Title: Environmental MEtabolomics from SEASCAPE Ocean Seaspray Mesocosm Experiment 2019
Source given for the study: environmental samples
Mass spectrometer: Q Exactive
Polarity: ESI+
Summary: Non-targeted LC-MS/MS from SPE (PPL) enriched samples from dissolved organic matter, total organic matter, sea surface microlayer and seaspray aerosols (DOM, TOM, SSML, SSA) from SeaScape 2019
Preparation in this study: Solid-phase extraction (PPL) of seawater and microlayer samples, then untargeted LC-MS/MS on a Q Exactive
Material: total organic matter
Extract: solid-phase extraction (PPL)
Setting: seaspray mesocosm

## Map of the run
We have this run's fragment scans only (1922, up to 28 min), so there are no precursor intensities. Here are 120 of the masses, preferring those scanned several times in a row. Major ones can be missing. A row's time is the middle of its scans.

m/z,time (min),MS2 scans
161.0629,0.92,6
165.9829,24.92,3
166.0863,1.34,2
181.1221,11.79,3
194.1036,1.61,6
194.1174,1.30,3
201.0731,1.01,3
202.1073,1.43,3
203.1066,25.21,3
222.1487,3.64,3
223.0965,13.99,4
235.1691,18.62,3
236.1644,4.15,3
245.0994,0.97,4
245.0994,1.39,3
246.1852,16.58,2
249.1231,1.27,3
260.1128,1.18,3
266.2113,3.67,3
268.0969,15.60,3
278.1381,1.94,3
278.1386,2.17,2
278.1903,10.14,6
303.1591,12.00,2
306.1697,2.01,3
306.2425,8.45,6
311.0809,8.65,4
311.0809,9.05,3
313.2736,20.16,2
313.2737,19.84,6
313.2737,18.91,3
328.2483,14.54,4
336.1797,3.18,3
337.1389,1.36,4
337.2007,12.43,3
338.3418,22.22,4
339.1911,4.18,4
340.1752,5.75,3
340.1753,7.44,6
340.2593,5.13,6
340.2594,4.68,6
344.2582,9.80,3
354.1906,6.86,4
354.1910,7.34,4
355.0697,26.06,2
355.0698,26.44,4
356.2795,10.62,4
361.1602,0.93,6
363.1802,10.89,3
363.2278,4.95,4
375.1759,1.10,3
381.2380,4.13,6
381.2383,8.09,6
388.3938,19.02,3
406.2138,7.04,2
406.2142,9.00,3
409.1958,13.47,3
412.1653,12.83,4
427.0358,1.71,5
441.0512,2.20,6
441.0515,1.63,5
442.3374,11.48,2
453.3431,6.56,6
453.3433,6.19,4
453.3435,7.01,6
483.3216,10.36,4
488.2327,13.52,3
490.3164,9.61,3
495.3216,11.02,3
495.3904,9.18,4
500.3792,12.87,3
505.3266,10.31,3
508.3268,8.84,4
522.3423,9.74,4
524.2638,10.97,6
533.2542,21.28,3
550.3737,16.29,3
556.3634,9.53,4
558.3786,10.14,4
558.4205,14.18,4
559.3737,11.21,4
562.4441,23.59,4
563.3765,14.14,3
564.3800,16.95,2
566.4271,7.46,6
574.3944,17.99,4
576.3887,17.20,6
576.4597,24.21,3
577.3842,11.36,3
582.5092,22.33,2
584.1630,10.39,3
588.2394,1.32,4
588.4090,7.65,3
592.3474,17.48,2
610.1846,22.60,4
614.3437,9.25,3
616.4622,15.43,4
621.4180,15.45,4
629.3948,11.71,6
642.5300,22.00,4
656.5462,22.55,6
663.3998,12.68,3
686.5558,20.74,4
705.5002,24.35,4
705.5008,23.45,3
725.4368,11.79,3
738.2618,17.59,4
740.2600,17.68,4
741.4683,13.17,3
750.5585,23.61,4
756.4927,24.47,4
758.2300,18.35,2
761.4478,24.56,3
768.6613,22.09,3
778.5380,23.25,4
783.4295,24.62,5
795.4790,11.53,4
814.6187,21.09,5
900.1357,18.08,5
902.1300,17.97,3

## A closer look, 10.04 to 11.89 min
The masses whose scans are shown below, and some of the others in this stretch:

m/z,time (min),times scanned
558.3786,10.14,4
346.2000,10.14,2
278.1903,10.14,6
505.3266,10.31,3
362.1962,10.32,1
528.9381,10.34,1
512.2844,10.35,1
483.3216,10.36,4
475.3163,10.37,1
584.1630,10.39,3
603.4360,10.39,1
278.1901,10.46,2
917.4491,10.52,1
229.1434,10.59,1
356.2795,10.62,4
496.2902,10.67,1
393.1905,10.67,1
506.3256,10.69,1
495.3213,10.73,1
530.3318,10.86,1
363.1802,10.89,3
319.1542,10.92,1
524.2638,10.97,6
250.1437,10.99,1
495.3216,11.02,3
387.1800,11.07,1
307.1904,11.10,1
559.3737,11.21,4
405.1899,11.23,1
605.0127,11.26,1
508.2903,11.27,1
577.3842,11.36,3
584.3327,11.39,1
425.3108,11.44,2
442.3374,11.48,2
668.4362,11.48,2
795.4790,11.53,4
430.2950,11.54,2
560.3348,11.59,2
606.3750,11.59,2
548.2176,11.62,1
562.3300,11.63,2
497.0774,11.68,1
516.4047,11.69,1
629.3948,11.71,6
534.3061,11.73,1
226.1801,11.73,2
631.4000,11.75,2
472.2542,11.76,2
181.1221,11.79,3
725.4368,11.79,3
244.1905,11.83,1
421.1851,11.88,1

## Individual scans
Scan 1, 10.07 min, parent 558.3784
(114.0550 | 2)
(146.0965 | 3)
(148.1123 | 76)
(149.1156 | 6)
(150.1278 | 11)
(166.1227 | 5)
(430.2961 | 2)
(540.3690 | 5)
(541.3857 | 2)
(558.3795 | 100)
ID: Best ion formula, uncertain: C33H52NO6+. This ion alone may not settle the call. (p = 0.81).
Peak assignments: 558.3795 = C33H52NO6+ (precursor) | 540.3690 = C33H50NO5+ loss of H2O | 166.1227 = C10H16NO+ | 150.1278 = C10H16N+ | 148.1123 = C10H14N+

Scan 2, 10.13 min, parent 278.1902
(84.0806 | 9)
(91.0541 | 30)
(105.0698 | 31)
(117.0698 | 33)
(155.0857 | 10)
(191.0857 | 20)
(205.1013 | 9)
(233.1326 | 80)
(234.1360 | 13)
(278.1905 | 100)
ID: Putatively Amitriptyline (C20H23N, [M+H]+): CN(C)CCC=C1c2ccccc2CCc2ccccc21. (Dibenzocycloheptenes).
Peak assignments: 278.1905 = C20H24N+ (precursor) | 233.1326 = C18H17+ loss of C2H7N | 205.1013 = C16H13+ (*C=C1c2ccccc2CCc2ccccc21) | 191.0857 = C15H11+ loss of C5H13N | 155.0857 = C12H11+ | 117.0698 = C9H9+ | 105.0698 = C8H9+ | 91.0541 = C7H7+ benzyl/tropylium | 84.0806 = C5H10N+

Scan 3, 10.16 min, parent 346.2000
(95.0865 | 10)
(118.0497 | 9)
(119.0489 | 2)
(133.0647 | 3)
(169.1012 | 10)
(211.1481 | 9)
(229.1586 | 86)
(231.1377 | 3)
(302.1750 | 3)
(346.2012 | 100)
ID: The ion is C20H28NO4+. (p = 1.00).
Peak assignments: 346.2012 = C20H28NO4+ (precursor) | 229.1586 = C16H21O+ | 211.1481 = C16H19+ | 169.1012 = C13H13+ | 118.0497 = C4H8NO3+

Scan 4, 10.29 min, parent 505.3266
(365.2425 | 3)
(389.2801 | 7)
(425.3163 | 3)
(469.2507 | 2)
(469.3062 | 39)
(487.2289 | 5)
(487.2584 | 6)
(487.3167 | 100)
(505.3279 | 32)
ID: The ion is C28H45N2O6+. (p = 0.97).
Peak assignments: 505.3279 = C28H45N2O6+ (precursor) | 487.3167 = C28H43N2O5+ loss of H2O | 469.3062 = C28H41N2O4+ loss of 2 H2O | 389.2801 = C23H37N2O3+

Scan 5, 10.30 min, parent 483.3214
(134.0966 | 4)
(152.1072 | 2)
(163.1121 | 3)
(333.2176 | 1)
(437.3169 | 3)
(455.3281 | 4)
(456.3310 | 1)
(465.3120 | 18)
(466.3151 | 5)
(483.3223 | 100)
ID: The ion is C29H43N2O4+. (p = 0.99).
Peak assignments: 483.3223 = C29H43N2O4+ (precursor) | 465.3120 = C29H41N2O3+ loss of H2O | 455.3281 = C28H43N2O3+ loss of CO | 437.3169 = C28H41N2O2+ loss of CH2O2 | 333.2176 = C19H29N2O3+ | 163.1121 = C11H15O+ | 152.1072 = C9H14NO+ | 134.0966 = C9H12N+

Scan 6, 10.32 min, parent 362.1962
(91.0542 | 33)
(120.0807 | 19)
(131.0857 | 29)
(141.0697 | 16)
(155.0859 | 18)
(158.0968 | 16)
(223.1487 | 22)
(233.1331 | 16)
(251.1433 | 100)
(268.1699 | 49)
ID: The ion is C20H28NO5+. (p = 1.00).
Peak assignments: 268.1699 = C18H22NO+ loss of C2H6O4 | 251.1433 = C18H19O+ | 233.1331 = C18H17+ | 223.1487 = C17H19+ | 158.0968 = C11H12N+ | 155.0859 = C12H11+ | 141.0697 = C11H9+ | 131.0857 = C10H11+ | 120.0807 = C8H10N+ | 91.0542 = C7H7+

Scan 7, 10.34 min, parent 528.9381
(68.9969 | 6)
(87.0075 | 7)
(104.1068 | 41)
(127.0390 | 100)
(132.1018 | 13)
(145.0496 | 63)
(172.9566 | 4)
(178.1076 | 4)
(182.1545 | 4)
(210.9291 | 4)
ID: Small ions: 145.0496 C6H9O4+, 132.1018 C6H14NO2+, 127.0390 C6H7O3+, 104.1068 C5H14NO+, 87.0075 C3H3O3+. Often a marker: 104.1068 (choline); isomers are possible.

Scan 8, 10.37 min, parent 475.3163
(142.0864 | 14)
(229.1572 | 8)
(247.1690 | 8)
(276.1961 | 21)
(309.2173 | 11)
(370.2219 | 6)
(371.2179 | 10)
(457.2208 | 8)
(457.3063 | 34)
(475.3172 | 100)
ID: Best ion formula, uncertain: C27H43N2O5+. (p = 0.63).
Peak assignments: 475.3172 = C27H43N2O5+ (precursor) | 457.3063 = C27H41N2O4+ loss of H2O | 309.2173 = C17H29N2O3+ | 276.1961 = C17H26NO2+ | 247.1690 = C16H23O2+ | 142.0864 = C7H12NO2+

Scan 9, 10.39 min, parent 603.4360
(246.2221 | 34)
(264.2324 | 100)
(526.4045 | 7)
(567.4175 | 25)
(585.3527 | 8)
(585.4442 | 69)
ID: The ion is C35H59N2O6+. This scan alone may not settle the call. (p = 0.96).
Peak assignments: 567.4175 = C35H55N2O4+ loss of 2 H2O | 264.2324 = C17H30NO+ | 246.2221 = C17H28N+

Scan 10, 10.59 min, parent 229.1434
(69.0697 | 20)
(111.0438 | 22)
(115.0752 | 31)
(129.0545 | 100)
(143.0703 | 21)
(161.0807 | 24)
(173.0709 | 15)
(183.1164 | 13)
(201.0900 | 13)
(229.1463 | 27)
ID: The ion is C12H21O4+. (p = 0.99).
Ranked candidates for C12H20O4 [M+H]+: 1,7-dioxacyclotetradecane-8,14-dione, O=C1CCCCCC(=O)OCCCCCO1: 8% | C=CCCCOC(=O)CCCCCC(=O)O (in silico): 4% | other: 88%
Peak assignments: 161.0807 = C7H13O4+ loss of C5H8 | 143.0703 = C7H11O3+ loss of C5H10O | 129.0545 = C6H9O3+ | 115.0752 = C6H11O2+ | 111.0438 = C6H7O2+ | 69.0697 = C5H9+

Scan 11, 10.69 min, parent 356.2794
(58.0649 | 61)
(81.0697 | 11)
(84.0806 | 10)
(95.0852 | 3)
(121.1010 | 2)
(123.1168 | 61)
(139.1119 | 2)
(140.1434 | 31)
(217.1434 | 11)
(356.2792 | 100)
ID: The ion is C20H38NO4+. (p = 1.00). Class: Fatty Acyls.
Peak assignments: 356.2792 = C20H38NO4+ (precursor) | 217.1434 = C11H21O4+ | 140.1434 = C9H18N+ | 123.1168 = C9H15+ | 95.0852 = C7H11+ | 84.0806 = C5H10N+ | 81.0697 = C6H9+ | 58.0649 = C3H8N+

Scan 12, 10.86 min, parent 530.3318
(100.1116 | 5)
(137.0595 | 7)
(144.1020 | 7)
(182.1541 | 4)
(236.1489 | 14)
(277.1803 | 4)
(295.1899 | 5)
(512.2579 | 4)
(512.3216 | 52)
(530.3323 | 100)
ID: Formula C27H47NO9 ([M+H]+), rings plus double bonds: 5. No structure assigned.
Peak assignments: 530.3323 = C27H48NO9+ (precursor) | 512.3216 = C27H46NO8+ loss of H2O | 295.1899 = C17H27O4+ | 277.1803 = C17H25O3+ | 236.1489 = C10H22NO5+ | 182.1541 = C11H20NO+ | 144.1020 = C7H14NO2+ | 137.0595 = C8H9O2+ | 100.1116 = C6H14N+

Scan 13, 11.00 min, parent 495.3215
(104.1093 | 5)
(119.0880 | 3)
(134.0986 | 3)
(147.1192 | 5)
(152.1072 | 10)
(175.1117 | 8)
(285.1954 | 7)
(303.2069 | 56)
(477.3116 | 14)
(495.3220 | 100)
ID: The ion is C30H43N2O4+. (p = 0.97).
Peak assignments: 495.3220 = C30H43N2O4+ (precursor) | 477.3116 = C30H41N2O3+ loss of H2O | 303.2069 = C18H27N2O2+ | 285.1954 = C18H25N2O+ | 175.1117 = C12H15O+ | 152.1072 = C9H14NO+

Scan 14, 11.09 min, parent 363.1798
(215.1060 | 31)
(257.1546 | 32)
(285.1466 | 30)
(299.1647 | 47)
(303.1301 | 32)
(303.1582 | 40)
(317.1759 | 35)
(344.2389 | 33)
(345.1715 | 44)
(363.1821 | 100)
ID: The ion is C20H27O6+. (p = 1.00).
Peak assignments: 363.1821 = C20H27O6+ (precursor) | 303.1582 = C18H23O4+ loss of C2H4O2 | 299.1647 = C19H23O3+ loss of CH2O2 + H2O | 215.1060 = C14H15O2+

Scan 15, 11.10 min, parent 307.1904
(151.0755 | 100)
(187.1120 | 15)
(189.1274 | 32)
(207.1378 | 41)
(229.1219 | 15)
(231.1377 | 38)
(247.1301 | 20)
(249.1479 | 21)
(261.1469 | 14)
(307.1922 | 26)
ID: The ion is C18H27O4+. (p = 0.98).
Peak assignments: 307.1922 = C18H27O4+ (precursor) | 249.1479 = C15H21O3+ loss of C3H6O | 231.1377 = C15H19O2+ loss of C3H8O2 | 229.1219 = C15H17O2+ | 207.1378 = C13H19O2+ | 189.1274 = C13H17O+ | 187.1120 = C13H15O+ | 151.0755 = C9H11O2+

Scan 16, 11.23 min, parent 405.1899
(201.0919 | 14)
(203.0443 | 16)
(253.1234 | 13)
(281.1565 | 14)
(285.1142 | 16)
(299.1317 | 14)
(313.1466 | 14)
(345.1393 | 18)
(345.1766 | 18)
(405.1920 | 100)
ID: Best ion formula, uncertain: C22H29O7+.

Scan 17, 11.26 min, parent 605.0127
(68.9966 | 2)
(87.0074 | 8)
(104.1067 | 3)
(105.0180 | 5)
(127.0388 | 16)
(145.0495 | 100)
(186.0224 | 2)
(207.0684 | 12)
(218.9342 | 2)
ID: Small ions: 145.0495 C6H9O4+, 127.0388 C6H7O3+, 87.0074 C3H3O3+.

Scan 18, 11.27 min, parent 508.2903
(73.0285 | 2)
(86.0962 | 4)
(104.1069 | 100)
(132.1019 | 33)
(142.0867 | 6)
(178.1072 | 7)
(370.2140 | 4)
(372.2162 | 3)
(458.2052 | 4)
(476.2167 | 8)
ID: Ranked ion formulas (unconfirmed): C27H42NO8+, score 0.82. Under C27H42NO8+: fragment formulas: 178.1072 C7H16NO4+, 142.0867 C7H12NO2+, 132.1019 C6H14NO2+, 104.1069 C5H14NO+, 86.0962 C5H12N+.

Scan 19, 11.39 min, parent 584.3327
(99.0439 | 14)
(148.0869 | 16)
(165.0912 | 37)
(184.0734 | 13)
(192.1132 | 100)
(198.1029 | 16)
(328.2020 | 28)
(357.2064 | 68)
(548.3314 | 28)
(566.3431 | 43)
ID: The ion is C32H46N3O7+. This scan alone may not settle the call. (p = 0.91).
Peak assignments: 357.2064 = C22H29O4+ | 328.2020 = C19H26N3O2+ | 198.1029 = C12H12N3+ | 192.1132 = C10H14N3O+ | 165.0912 = C10H13O2+ | 148.0869 = C8H10N3+ | 99.0439 = C5H7O2+

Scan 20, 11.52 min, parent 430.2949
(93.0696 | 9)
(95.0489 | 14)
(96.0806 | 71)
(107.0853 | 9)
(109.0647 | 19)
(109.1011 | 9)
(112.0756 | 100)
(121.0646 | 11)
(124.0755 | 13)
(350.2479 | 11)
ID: The ion is C26H40NO4+. (p = 1.00).
Peak assignments: 350.2479 = C24H32NO+ | 124.0755 = C7H10NO+ | 121.0646 = C8H9O+ | 112.0756 = C6H10NO+ | 109.1011 = C8H13+ | 109.0647 = C7H9O+ | 107.0853 = C8H11+ | 96.0806 = C6H10N+ | 95.0489 = C6H7O+ | 93.0696 = C7H9+

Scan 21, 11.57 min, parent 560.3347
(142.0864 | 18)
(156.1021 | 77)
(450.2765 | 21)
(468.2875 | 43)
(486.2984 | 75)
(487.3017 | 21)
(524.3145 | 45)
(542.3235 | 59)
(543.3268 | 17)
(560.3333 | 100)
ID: Losses from the precursor: H2O to 542.3235, 2 H2O to 524.3145. Small ions: 156.1021 C8H14NO2+, 142.0864 C7H12NO2+.

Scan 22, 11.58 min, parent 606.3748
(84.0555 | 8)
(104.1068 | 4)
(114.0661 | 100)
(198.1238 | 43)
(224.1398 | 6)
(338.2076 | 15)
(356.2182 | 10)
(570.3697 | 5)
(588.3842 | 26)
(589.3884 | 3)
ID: Ranked ion formulas (unconfirmed): C32H52N3O8+, score 0.32. Small ions: 114.0661 C4H8N3O+, 84.0555 C3H6N3+.

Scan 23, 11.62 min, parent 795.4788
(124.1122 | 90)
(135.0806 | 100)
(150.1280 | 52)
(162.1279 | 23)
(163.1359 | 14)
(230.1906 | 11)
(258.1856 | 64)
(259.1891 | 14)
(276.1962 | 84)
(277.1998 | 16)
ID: Small ions: 162.1279 C11H16N+, 150.1280 C10H16N+, 135.0806 C9H11O+, 124.1122 C8H14N+.

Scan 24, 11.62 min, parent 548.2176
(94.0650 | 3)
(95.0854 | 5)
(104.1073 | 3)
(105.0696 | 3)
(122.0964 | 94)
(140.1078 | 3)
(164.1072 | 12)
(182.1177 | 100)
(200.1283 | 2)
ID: Ranked ion formulas (unconfirmed): C20H38NO16+, score 0.65; C24H40NO9P2+, score 0.20; C33H30N3O5+, score 0.10. Under C20H38NO16+: fragment formulas: 182.1177 C10H16NO2+, 164.1072 C10H14NO+, 122.0964 C8H12N+, 95.0854 C7H11+.

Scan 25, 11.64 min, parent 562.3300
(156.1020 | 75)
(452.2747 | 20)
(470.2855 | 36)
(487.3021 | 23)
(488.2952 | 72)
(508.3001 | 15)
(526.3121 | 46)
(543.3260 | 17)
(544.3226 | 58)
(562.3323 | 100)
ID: Small ions: 156.1020 C8H14NO2+.

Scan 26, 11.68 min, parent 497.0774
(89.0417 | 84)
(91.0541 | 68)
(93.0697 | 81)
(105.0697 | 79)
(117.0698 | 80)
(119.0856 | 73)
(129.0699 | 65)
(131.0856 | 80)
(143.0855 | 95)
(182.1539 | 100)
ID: Small ions: 143.0855 C11H11+, 131.0856 C10H11+, 129.0699 C10H9+, 119.0856 C9H11+, 117.0698 C9H9+, 105.0697 C8H9+, 93.0697 C7H9+, 91.0541 C7H7+. Often a marker: 91.0541 (benzyl or tropylium); isomers are possible.

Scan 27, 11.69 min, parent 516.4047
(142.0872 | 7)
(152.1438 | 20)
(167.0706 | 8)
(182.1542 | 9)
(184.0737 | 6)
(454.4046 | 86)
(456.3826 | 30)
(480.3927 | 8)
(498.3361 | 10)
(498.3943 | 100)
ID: The ion is C32H54NO4+. (p = 0.98).
Peak assignments: 498.3943 = C32H52NO3+ loss of H2O | 456.3826 = C30H50NO2+ loss of C2H4O2 | 454.4046 = C31H52NO+ loss of CH2O3 | 182.1542 = C11H20NO+ | 167.0706 = C9H11O3+ | 152.1438 = C10H18N+

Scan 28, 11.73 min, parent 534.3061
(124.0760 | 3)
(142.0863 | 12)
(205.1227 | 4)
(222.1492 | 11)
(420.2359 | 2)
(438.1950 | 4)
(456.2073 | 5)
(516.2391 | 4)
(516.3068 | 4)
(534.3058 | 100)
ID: Small ions: 142.0863 C7H12NO2+, 124.0760 C7H10NO+.

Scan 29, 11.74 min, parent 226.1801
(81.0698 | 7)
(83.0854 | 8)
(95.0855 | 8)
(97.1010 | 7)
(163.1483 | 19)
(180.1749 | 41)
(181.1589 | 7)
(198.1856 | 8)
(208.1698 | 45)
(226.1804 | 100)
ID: The ion is C13H24NO2+. (p = 0.99).
Peak assignments: 226.1804 = C13H24NO2+ (precursor) | 208.1698 = C13H22NO+ loss of H2O | 198.1856 = C12H24NO+ loss of CO | 181.1589 = C12H21O+ loss of CH3NO | 180.1749 = C12H22N+ loss of CH2O2 | 163.1483 = C12H19+ loss of CH5NO2 | 97.1010 = C7H13+ | 95.0855 = C7H11+ | 83.0854 = C6H11+ | 81.0698 = C6H9+

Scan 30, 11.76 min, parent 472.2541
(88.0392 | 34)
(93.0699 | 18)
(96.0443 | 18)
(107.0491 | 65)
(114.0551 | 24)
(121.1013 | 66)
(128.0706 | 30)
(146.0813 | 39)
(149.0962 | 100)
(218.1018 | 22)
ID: Best ion formula, uncertain: C23H38NO9+. (p = 0.77).
Peak assignments: 218.1018 = C9H16NO5+ | 149.0962 = C10H13O+ | 146.0813 = C6H12NO3+ | 128.0706 = C6H10NO2+ | 121.1013 = C9H13+ | 114.0551 = C5H8NO2+ | 107.0491 = C7H7O+ | 96.0443 = C5H6NO+ | 93.0699 = C7H9+ | 88.0392 = C3H6NO2+

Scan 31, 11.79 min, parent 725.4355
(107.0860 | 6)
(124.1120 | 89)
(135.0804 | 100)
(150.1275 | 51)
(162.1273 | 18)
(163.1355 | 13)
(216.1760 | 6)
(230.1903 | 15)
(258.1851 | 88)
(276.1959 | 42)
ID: Small ions: 162.1273 C11H16N+, 150.1275 C10H16N+, 135.0804 C9H11O+, 124.1120 C8H14N+, 107.0860 C8H11+.

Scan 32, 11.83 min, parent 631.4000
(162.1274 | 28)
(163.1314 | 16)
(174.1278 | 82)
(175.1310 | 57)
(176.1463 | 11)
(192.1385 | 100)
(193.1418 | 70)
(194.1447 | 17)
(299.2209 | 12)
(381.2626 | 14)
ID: Small ions: 174.1278 C12H16N+, 162.1274 C11H16N+.

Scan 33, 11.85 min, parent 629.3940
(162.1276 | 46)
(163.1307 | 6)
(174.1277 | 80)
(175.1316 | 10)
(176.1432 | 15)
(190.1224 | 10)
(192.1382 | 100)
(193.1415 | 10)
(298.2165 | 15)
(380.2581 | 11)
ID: Small ions: 174.1277 C12H16N+, 162.1276 C11H16N+.

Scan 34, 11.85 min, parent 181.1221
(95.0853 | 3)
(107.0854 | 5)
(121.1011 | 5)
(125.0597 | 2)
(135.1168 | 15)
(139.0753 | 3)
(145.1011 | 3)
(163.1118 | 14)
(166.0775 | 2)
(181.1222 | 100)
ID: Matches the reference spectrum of Dihydroactinidiolide. Formula C11H16O2, ion [M+H]+, structure CC1(C)CCCC2(C)OC(=O)C=C12. Class: Benzofurans.
Peak assignments: 181.1222 = C11H17O2+ (precursor) | 163.1118 = C11H15O+ loss of H2O | 145.1011 = C11H13+ loss of 2 H2O | 139.0753 = C8H11O2+ loss of C3H6 | 135.1168 = C10H15+ loss of CH2O2 | 125.0597 = C7H9O2+ loss of C4H8 | 121.1011 = C9H13+ loss of C2H4O2 | 107.0854 = C8H11+ loss of C3H6O2 | 95.0853 = C7H11+ loss of C4H6O2

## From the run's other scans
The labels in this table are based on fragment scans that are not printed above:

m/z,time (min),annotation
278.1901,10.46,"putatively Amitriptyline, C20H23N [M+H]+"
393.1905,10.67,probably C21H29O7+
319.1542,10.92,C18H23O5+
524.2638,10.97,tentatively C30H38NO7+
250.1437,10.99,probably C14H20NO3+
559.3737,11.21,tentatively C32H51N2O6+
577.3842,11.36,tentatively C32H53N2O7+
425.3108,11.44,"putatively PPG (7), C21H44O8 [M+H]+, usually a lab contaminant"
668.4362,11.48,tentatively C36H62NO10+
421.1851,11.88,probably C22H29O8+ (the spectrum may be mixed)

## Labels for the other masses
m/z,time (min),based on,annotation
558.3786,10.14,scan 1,tentatively C33H52NO6+
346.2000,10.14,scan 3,C20H28NO4+
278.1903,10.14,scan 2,"putatively Amitriptyline, C20H23N [M+H]+"
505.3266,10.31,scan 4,C28H45N2O6+
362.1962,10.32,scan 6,C20H28NO5+
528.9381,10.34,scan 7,unlabelled
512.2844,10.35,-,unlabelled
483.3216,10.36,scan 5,C29H43N2O4+
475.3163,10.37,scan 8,tentatively C27H43N2O5+
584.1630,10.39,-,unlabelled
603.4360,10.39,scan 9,probably C35H59N2O6+
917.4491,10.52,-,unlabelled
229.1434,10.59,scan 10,C12H21O4+
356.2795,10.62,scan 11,C20H38NO4+
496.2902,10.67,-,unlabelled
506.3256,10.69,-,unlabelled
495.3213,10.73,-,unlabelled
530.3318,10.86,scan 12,probably C27H47NO9 [M+H]+
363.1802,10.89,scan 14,C20H27O6+
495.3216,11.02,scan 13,C30H43N2O4+
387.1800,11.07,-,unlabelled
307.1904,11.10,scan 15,C18H27O4+
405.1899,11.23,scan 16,tentatively C22H29O7+
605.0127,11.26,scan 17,unlabelled
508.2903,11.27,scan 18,unlabelled
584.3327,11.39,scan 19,probably C32H46N3O7+
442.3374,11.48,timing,"probably [M+NH4]+ of the molecule that gives 425.3108 (putatively PPG (7)), usually a lab contaminant"
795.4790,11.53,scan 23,unlabelled
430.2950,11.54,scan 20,C26H40NO4+
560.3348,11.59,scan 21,unlabelled
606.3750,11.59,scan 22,unlabelled
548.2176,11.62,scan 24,unlabelled
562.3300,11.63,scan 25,unlabelled
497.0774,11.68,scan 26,unlabelled
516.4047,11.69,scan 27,C32H54NO4+
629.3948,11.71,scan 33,unlabelled
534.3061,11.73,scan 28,unlabelled
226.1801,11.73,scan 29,C13H24NO2+
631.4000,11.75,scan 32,unlabelled
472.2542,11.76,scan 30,tentatively C23H38NO9+
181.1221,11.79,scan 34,"putatively Dihydroactinidiolide, C11H16O2 [M+H]+"
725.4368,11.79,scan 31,unlabelled
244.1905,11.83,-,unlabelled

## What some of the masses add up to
- At 11.44 min, 2 masses probably come from one molecule, putatively PPG (7) (C21H44O8), usually a lab contaminant: 425.3108 [M+H]+ and 442.3374 [M+NH4]+.